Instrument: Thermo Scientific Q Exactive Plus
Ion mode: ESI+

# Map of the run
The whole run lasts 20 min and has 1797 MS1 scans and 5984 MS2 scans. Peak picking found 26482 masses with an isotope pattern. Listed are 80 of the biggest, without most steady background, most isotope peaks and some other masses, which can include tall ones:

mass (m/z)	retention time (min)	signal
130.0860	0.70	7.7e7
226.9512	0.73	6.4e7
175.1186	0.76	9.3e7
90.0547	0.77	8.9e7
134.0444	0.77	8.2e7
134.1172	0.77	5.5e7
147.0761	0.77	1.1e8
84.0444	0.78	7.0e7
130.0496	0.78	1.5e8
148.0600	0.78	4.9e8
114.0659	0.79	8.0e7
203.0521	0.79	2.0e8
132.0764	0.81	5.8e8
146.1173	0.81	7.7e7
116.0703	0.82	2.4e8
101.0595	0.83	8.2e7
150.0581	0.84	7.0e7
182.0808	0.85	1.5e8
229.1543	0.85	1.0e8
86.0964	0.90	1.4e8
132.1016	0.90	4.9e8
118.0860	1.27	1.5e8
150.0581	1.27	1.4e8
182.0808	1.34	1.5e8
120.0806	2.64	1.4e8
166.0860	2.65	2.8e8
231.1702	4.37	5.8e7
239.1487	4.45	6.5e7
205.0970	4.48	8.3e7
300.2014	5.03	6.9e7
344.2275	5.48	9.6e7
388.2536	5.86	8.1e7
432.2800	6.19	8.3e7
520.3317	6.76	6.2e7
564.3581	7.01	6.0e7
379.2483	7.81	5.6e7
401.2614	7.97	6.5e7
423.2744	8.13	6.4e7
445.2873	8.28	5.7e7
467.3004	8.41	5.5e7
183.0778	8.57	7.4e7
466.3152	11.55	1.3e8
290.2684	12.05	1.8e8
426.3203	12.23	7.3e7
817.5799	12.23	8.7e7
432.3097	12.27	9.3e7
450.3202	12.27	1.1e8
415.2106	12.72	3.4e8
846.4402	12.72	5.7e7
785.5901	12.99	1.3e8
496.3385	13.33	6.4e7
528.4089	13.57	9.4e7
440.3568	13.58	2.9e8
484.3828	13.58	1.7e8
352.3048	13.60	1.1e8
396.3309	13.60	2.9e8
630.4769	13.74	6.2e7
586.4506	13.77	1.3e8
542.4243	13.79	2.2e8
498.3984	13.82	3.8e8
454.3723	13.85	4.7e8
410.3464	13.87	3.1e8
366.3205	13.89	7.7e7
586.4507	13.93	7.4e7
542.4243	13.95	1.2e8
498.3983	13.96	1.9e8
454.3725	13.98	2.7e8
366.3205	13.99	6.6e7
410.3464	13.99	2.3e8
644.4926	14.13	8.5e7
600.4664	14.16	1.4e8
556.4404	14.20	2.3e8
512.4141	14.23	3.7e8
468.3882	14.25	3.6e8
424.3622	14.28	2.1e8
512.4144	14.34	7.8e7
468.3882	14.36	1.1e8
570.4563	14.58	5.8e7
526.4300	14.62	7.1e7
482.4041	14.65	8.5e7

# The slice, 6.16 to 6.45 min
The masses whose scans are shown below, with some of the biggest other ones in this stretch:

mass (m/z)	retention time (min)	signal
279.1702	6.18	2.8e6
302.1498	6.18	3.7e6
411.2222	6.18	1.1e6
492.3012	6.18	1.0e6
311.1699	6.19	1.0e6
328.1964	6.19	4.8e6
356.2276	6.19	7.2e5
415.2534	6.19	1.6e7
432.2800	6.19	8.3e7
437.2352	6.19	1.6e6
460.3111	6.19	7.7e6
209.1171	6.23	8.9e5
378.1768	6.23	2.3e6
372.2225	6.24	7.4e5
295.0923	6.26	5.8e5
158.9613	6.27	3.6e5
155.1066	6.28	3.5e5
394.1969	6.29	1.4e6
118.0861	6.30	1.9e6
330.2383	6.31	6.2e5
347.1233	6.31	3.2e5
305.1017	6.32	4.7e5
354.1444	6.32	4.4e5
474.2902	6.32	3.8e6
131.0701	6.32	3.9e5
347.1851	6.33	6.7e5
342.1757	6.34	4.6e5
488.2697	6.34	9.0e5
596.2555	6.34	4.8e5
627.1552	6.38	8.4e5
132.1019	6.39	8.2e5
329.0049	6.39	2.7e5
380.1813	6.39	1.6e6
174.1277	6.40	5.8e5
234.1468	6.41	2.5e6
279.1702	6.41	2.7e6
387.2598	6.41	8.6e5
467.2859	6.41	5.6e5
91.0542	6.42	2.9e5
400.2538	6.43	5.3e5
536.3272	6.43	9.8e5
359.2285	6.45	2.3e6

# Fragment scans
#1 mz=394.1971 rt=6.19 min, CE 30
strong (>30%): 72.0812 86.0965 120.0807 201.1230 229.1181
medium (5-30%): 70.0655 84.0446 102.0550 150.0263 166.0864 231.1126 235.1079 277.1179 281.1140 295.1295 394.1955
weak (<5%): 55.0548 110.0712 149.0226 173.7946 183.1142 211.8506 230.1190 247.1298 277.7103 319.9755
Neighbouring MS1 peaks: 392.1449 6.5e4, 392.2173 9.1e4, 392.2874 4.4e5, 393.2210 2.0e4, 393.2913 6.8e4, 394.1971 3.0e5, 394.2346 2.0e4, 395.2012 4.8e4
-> Likely Val-Glu-Phe, CC(C)C(N)C(=O)NC(CCC(=O)O)C(=O)NC(Cc1ccccc1)C(=O)O or a close isomer (C19H27N3O6, [M+H]+). Class: Carboxylic acids and derivatives.
Annotated peaks: 70.0655 C4H8N+; 72.0812 C4H10N+; 84.0446 C4H6NO+; 86.0965 C5H12N+; 102.0550 C4H8NO2+; 120.0807 C8H10N+; 149.0226 C8H5O3+; 166.0864 C9H12NO2+; 201.1230 C9H17N2O3+ loss of C10H11NO3; 229.1181 C10H17N2O4+ loss of C9H11NO2; 231.1126 C13H15N2O2+ loss of C6H13NO4; 235.1079 C12H15N2O3+ loss of C7H13NO3; 277.1179 C14H17N2O4+ loss of C5H11NO2; 281.1140 C13H17N2O5+ loss of C6H11NO; 295.1295 C14H19N2O5+ loss of C5H9NO; 394.1955 C19H28N3O6+ (precursor)

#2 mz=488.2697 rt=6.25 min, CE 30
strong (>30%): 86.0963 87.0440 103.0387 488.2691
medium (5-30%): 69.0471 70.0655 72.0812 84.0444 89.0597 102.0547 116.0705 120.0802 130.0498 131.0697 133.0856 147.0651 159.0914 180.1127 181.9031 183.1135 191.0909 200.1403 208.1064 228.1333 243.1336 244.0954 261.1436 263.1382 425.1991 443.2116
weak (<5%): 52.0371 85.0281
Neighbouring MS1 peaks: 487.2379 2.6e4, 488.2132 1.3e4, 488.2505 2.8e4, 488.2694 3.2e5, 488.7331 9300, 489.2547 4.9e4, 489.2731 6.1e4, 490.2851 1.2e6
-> Ion formula probably C20H42NO12+. Class: Carboxylic acids and derivatives.
Annotated peaks: 85.0281 C4H5O2+; 87.0440 C4H7O2+; 89.0597 C4H9O2+; 103.0387 C4H7O3+; 131.0697 C6H11O3+; 147.0651 C6H11O4+; 191.0909 C8H15O5+; 443.2116 C18H35O12+ loss of C2H7N; 488.2691 C20H42NO12+ (precursor)

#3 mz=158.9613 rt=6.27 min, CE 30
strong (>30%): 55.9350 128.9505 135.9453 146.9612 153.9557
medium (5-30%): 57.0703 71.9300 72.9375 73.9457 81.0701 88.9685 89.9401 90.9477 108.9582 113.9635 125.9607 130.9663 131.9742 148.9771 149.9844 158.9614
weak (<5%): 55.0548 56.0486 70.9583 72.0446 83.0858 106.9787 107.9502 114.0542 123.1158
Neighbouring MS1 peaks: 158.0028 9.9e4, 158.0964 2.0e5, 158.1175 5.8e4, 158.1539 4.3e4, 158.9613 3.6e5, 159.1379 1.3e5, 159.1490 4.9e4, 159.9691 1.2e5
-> Reads as salt cluster ion.

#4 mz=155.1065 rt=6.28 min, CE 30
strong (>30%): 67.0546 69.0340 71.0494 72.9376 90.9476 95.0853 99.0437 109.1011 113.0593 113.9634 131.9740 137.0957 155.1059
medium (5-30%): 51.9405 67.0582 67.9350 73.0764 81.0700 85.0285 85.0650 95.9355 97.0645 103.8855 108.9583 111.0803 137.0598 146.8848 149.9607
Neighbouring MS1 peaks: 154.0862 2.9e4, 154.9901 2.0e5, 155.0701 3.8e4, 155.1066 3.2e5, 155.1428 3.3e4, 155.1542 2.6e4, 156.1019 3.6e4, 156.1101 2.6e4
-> C9H15O2+; most likely C9H14O2 as [M+H]+. No structure assigned. The spectrum may be mixed.
Annotated peaks: 67.0546 C5H7+ loss of C4H8O2; 69.0340 C4H5O+ loss of C5H10O; 71.0494 C4H7O+ loss of C5H8O; 81.0700 C6H9+ loss of C3H6O2; 85.0285 C4H5O2+ loss of C5H10; 85.0650 C5H9O+ loss of C4H6O; 95.0853 C7H11+ loss of C2H4O2; 97.0645 C6H9O+ loss of C3H6O; 99.0437 C5H7O2+ loss of C4H8; 109.1011 C8H13+ loss of CH2O2; 111.0803 C7H11O+ loss of C2H4O; 113.0593 C6H9O2+ loss of C3H6; 137.0957 C9H13O+ loss of H2O; 155.1059 C9H15O2+ (precursor)

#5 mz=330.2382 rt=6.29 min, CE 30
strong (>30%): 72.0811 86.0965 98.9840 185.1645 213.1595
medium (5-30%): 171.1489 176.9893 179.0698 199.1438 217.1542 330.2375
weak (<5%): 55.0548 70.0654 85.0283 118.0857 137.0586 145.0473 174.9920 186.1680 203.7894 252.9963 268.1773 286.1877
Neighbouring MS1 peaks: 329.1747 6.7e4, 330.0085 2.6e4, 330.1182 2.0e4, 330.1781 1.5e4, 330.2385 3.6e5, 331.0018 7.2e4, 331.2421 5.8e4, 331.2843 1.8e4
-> Tentatively Val-Val-Ile, CCC(C)C(NC(=O)C(NC(=O)C(N)C(C)C)C(C)C)C(=O)O or a related isomer (C16H31N3O4, [M+H]+).
Ranked candidates for C16H31N3O4 [M+H]+: Val-Val-Ile, CCC(C)C(NC(=O)C(NC(=O)C(N)C(C)C)C(C)C)C(=O)O (0.21); Val-Ile-Val, CCC(C)C(NC(=O)C(N)C(C)C)C(=O)NC(C(=O)O)C(C)C (0.13); not listed (0.66)
Annotated peaks: 55.0548 C4H7+; 72.0811 C4H10N+; 85.0283 C4H5O2+; 86.0965 C5H12N+; 118.0857 C5H12NO2+; 171.1489 C9H19N2O+ loss of C7H13NO3; 179.0698 C10H11O3+; 185.1645 C10H21N2O+ loss of C6H11NO3; 199.1438 C10H19N2O2+ loss of C6H13NO2; 213.1595 C11H21N2O2+ loss of C5H11NO2; 217.1542 C10H21N2O3+ loss of C6H11NO; 330.2375 C16H32N3O4+ (precursor)

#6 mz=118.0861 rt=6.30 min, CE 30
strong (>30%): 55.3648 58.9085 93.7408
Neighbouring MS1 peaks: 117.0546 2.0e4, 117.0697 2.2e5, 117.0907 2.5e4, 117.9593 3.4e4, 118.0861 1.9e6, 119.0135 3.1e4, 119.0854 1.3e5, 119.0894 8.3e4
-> Ion formula probably C5H12NO2+. A better scan would help confirm this. Some main peaks are unassigned, so the spectrum may be mixed.

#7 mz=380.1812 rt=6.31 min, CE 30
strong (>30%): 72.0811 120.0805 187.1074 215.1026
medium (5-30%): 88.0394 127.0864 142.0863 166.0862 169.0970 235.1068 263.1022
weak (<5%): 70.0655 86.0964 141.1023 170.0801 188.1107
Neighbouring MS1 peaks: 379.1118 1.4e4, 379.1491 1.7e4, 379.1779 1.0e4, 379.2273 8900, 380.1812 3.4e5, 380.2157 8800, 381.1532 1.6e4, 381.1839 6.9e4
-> Likely Asp-Val-Phe, CC(C)C(NC(=O)C(N)CC(=O)O)C(=O)NC(Cc1ccccc1)C(=O)O or a close isomer (C18H25N3O6, [M+H]+). Class: Polypeptides.
Annotated peaks: 70.0655 C4H8N+; 72.0811 C4H10N+; 86.0964 C5H12N+; 88.0394 C3H6NO2+; 120.0805 C8H10N+; 127.0864 C6H11N2O+; 142.0863 C7H12NO2+; 166.0862 C9H12NO2+; 169.0970 C8H13N2O2+; 187.1074 C8H15N2O3+ loss of C10H11NO3; 215.1026 C9H15N2O4+ loss of C9H11NO2; 235.1068 C12H15N2O3+ loss of C6H11NO3; 263.1022 C13H15N2O4+ loss of C5H11NO2

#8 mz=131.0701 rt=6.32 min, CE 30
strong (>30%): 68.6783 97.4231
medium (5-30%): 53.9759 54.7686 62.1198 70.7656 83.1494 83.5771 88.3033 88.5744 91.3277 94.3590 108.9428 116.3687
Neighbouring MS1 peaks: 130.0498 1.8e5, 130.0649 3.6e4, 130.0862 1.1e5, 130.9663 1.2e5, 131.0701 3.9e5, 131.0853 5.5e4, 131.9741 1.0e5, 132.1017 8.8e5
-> Ion formula probably C6H11O3+. A better scan would help confirm this. Some main peaks are unassigned, so the spectrum may be mixed.

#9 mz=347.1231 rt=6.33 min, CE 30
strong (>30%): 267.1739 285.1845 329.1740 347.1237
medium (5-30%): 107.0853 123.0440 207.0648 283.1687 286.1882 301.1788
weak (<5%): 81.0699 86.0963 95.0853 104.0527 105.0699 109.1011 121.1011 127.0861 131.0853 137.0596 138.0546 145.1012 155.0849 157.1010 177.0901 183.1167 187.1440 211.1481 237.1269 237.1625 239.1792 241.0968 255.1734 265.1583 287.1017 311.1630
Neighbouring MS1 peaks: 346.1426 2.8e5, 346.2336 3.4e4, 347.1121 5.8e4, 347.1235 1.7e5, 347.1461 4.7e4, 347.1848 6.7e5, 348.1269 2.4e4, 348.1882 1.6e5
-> The ion is C17H19N2O6+. A better scan would help confirm this. Some main peaks are unassigned, so the spectrum may be mixed. The spectrum may be mixed.

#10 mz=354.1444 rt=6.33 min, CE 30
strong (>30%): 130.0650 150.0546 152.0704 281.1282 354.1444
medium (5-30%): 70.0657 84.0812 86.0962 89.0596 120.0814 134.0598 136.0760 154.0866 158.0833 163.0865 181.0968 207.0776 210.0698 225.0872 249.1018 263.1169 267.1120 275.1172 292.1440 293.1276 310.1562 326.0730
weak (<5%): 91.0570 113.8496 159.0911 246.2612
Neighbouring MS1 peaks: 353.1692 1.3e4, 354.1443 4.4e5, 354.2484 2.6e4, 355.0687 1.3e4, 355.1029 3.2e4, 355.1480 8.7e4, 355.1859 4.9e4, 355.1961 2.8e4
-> C19H20N3O4+; most likely C19H19N3O4 as [M+H]+. No structure assigned.
Ranked candidates for C19H19N3O4 [M+H]+: Cc1ncc(CO)c(C2NC(C(=O)O)Cc3c2[nH]c2ccccc32)c1O (0.46); Cc1ncc(CO)c(C=NC(Cc2c[nH]c3ccccc23)C(=O)O)c1O (0.09); O=C(O)C1=CC(=CC=NC(Cc2c[nH]c3ccccc23)C(=O)O)CCN1 (0.03); not listed (0.42)
Annotated peaks: 70.0657 C4H8N+; 84.0812 C5H10N+; 86.0962 C5H12N+; 120.0814 C8H10N+; 130.0650 C9H8N+; 134.0598 C8H8NO+; 136.0760 C8H10NO+; 150.0546 C8H8NO2+; 152.0704 C8H10NO2+; 154.0866 C8H12NO2+; 159.0911 C10H11N2+ loss of C9H9NO4; 163.0865 C9H11N2O+ loss of C10H9NO3; 181.0968 C9H13N2O2+ loss of C10H7NO2; 225.0872 C10H13N2O4+ loss of C9H7N; 249.1018 C16H13N2O+ loss of C3H7NO3; 263.1169 C17H15N2O+ loss of C2H5NO3; 267.1120 C16H15N2O2+ loss of C3H5NO2; 275.1172 C18H15N2O+ loss of CH5NO3; 281.1282 C17H17N2O2+ loss of C2H3NO2; 292.1440 C18H18N3O+ loss of CH2O3; 293.1276 C18H17N2O2+ loss of CH3NO2; 354.1444 C19H20N3O4+ (precursor)

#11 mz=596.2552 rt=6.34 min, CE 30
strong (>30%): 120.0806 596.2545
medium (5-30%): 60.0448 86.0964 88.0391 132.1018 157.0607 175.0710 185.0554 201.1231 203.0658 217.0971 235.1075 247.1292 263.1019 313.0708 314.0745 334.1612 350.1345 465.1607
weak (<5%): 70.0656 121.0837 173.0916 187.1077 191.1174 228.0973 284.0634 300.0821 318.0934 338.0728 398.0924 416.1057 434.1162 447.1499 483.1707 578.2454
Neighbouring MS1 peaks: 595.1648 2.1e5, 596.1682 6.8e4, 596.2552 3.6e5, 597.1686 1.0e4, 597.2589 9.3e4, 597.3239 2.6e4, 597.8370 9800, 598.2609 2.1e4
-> Ion formula probably C26H38N5O11+.
Annotated peaks: 60.0448 C2H6NO+; 70.0656 C4H8N+; 86.0964 C5H12N+; 88.0391 C3H6NO2+; 120.0806 C8H10N+; 132.1018 C6H14NO2+; 157.0607 C6H9N2O3+; 175.0710 C6H11N2O4+; 185.0554 C7H9N2O4+; 201.1231 C9H17N2O3+; 203.0658 C7H11N2O5+; 217.0971 C12H13N2O2+; 235.1075 C12H15N2O3+; 247.1292 C10H19N2O5+; 263.1019 C13H15N2O4+; 334.1612 C13H24N3O7+; 350.1345 C16H20N3O6+; 447.1499 C20H23N4O8+ loss of C6H15NO3; 465.1607 C20H25N4O9+ loss of C6H13NO2; 578.2454 C26H36N5O10+ loss of H2O; 596.2545 C26H38N5O11+ (precursor)

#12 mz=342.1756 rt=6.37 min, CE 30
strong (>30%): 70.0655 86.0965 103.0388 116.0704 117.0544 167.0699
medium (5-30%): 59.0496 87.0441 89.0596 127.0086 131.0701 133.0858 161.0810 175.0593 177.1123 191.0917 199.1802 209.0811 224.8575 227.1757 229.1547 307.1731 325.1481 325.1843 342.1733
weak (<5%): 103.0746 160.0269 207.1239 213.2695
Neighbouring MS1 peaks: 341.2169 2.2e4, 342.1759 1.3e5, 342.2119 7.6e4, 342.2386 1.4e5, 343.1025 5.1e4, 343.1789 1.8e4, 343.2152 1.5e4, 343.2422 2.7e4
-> The ion is C13H28NO9+. Class: Carboxylic acids and derivatives. A better scan would help confirm this. The spectrum may be mixed.
Annotated peaks: 59.0496 C3H7O+; 87.0441 C4H7O2+; 89.0596 C4H9O2+; 103.0388 C4H7O3+; 103.0746 C5H11O2+; 117.0544 C5H9O3+; 131.0701 C6H11O3+; 161.0810 C7H13O4+ loss of C6H15NO5; 167.0699 C9H11O3+; 175.0593 C7H11O5+; 177.1123 C8H17O4+ loss of C5H11NO5; 191.0917 C8H15O5+ loss of C5H13NO4; 209.0811 C11H13O4+; 325.1481 C13H25O9+ loss of NH3; 342.1733 C13H28NO9+ (precursor)

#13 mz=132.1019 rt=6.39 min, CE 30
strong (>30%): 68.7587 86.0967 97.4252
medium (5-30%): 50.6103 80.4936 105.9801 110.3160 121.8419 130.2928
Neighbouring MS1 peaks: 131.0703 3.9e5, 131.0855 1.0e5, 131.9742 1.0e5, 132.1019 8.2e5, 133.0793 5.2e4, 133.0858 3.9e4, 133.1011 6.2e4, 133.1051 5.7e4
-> C6H14NO2+; most likely C6H13NO2 as [M+H]+. No structure assigned. Some main peaks are unassigned, so the spectrum may be mixed.

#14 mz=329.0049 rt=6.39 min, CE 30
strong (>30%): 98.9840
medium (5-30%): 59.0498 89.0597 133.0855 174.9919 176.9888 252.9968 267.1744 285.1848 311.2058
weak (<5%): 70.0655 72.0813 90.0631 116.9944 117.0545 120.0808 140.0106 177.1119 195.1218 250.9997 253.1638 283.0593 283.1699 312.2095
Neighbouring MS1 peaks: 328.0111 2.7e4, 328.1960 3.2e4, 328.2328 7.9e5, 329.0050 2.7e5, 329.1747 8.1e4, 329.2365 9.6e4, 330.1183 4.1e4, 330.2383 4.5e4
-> Ion formula probably C9H19Cl3O4P+. What was isolated is the M+2 isotope of that ion.

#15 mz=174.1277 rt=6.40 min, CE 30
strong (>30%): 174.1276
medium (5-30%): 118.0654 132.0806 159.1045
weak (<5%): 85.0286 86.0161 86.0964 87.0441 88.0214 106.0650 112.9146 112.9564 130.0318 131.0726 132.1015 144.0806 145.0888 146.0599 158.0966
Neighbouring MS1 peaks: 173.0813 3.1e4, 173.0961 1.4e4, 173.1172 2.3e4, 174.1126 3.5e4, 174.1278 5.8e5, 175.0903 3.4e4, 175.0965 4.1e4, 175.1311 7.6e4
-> Tentatively 2,2,4-Trimethyl-1,2-dihydroquinoline, CC1=CC(C)(C)Nc2ccccc21 (C12H15N, [M+H]+). Class: Quinolines and derivatives.
Ranked candidates for C12H15N [M+H]+: 2,2,4-Trimethyl-1,2-dihydroquinoline, CC1=CC(C)(C)Nc2ccccc21 (0.64); not listed (0.36)
Annotated peaks: 86.0964 C5H12N+ loss of C7H4; 106.0650 C7H8N+ loss of C5H8; 118.0654 C8H8N+ loss of C4H8; 132.0806 C9H10N+ loss of C3H6; 144.0806 C10H10N+ loss of C2H6; 145.0888 C10H11N+•; 158.0966 C11H12N+ loss of CH4; 159.1045 C11H13N+•; 174.1276 C12H16N+ (precursor)

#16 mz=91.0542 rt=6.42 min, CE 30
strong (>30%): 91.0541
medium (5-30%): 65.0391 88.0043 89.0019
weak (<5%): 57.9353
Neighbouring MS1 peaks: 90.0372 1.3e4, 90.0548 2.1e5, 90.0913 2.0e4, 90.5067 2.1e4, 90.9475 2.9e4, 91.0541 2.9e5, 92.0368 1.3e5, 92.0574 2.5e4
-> Ion formula probably C7H7+. A better scan would help confirm this.

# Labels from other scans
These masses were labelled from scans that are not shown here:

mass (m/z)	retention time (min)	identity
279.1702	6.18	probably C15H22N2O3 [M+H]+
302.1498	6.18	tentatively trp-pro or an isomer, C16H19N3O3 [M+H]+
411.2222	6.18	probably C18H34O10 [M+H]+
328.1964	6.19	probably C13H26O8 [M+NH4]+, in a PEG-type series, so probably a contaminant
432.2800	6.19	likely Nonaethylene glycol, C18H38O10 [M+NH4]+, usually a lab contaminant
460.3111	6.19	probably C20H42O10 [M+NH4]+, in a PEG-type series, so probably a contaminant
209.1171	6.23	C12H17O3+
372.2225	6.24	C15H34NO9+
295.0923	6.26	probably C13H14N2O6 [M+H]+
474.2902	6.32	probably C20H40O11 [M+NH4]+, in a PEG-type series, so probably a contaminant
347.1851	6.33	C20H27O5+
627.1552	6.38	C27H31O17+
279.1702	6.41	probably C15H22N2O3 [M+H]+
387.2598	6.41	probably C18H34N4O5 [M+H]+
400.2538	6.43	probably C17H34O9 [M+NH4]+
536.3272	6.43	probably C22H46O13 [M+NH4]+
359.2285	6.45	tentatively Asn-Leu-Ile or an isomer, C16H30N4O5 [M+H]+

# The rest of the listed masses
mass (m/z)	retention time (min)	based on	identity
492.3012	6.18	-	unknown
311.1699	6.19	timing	probably [M+H]+ of the molecule that gives 328.1964 (C13H26O8), in a PEG-type series, so probably a contaminant
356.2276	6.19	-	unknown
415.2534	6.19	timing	probably [M+H]+ of the molecule that gives 432.2800 (likely Nonaethylene glycol), usually a lab contaminant
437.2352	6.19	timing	probably [M+Na]+ of the molecule that gives 432.2800 (likely Nonaethylene glycol), usually a lab contaminant
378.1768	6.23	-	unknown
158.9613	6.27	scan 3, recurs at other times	probably a salt cluster ion (perhaps background, or a peak's tail)
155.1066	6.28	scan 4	probably C9H14O2 [M+H]+ (the spectrum may be mixed)
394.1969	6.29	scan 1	likely Val-Glu-Phe or an isomer, C19H27N3O6 [M+H]+
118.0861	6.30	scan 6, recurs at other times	tentatively C5H12NO2+ (the spectrum may be mixed) (perhaps background, or a peak's tail)
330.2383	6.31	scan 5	tentatively Val-Val-Ile or an isomer, C16H31N3O4 [M+H]+
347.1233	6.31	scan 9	probably C17H19N2O6+ (the spectrum may be mixed)
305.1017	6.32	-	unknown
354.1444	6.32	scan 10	probably C19H19N3O4 [M+H]+
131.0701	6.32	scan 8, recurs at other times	tentatively C6H11O3+ (the spectrum may be mixed) (perhaps background, or a peak's tail)
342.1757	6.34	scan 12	probably C13H28NO9+ (the spectrum may be mixed)
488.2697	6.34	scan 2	tentatively C20H42NO12+
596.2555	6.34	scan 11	tentatively C26H38N5O11+
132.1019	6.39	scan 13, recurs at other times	probably C6H13NO2 [M+H]+ (the spectrum may be mixed) (perhaps background, or a peak's tail)
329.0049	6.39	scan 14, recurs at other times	perhaps an isotope peak of C9H19Cl3O4P+ (perhaps background, or a peak's tail)
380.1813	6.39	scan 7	likely Asp-Val-Phe or an isomer, C18H25N3O6 [M+H]+
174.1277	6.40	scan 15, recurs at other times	tentatively 2,2,4-Trimethyl-1,2-dihydroquinoline, C12H15N [M+H]+, usually a lab contaminant (perhaps background, or a peak's tail)
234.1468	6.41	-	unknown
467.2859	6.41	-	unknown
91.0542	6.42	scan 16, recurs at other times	tentatively C7H7+ (perhaps background, or a peak's tail)

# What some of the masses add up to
- At 6.19 min, 3 masses probably come from one molecule, likely Nonaethylene glycol (C18H38O10), usually a lab contaminant: 432.2800 [M+NH4]+, 415.2534 [M+H]+ and 437.2352 [M+Na]+.
- At 6.19 min, 2 masses probably come from one molecule, C13H26O8, in a PEG-type series, so probably a contaminant: 328.1964 [M+NH4]+ and 311.1699 [M+H]+.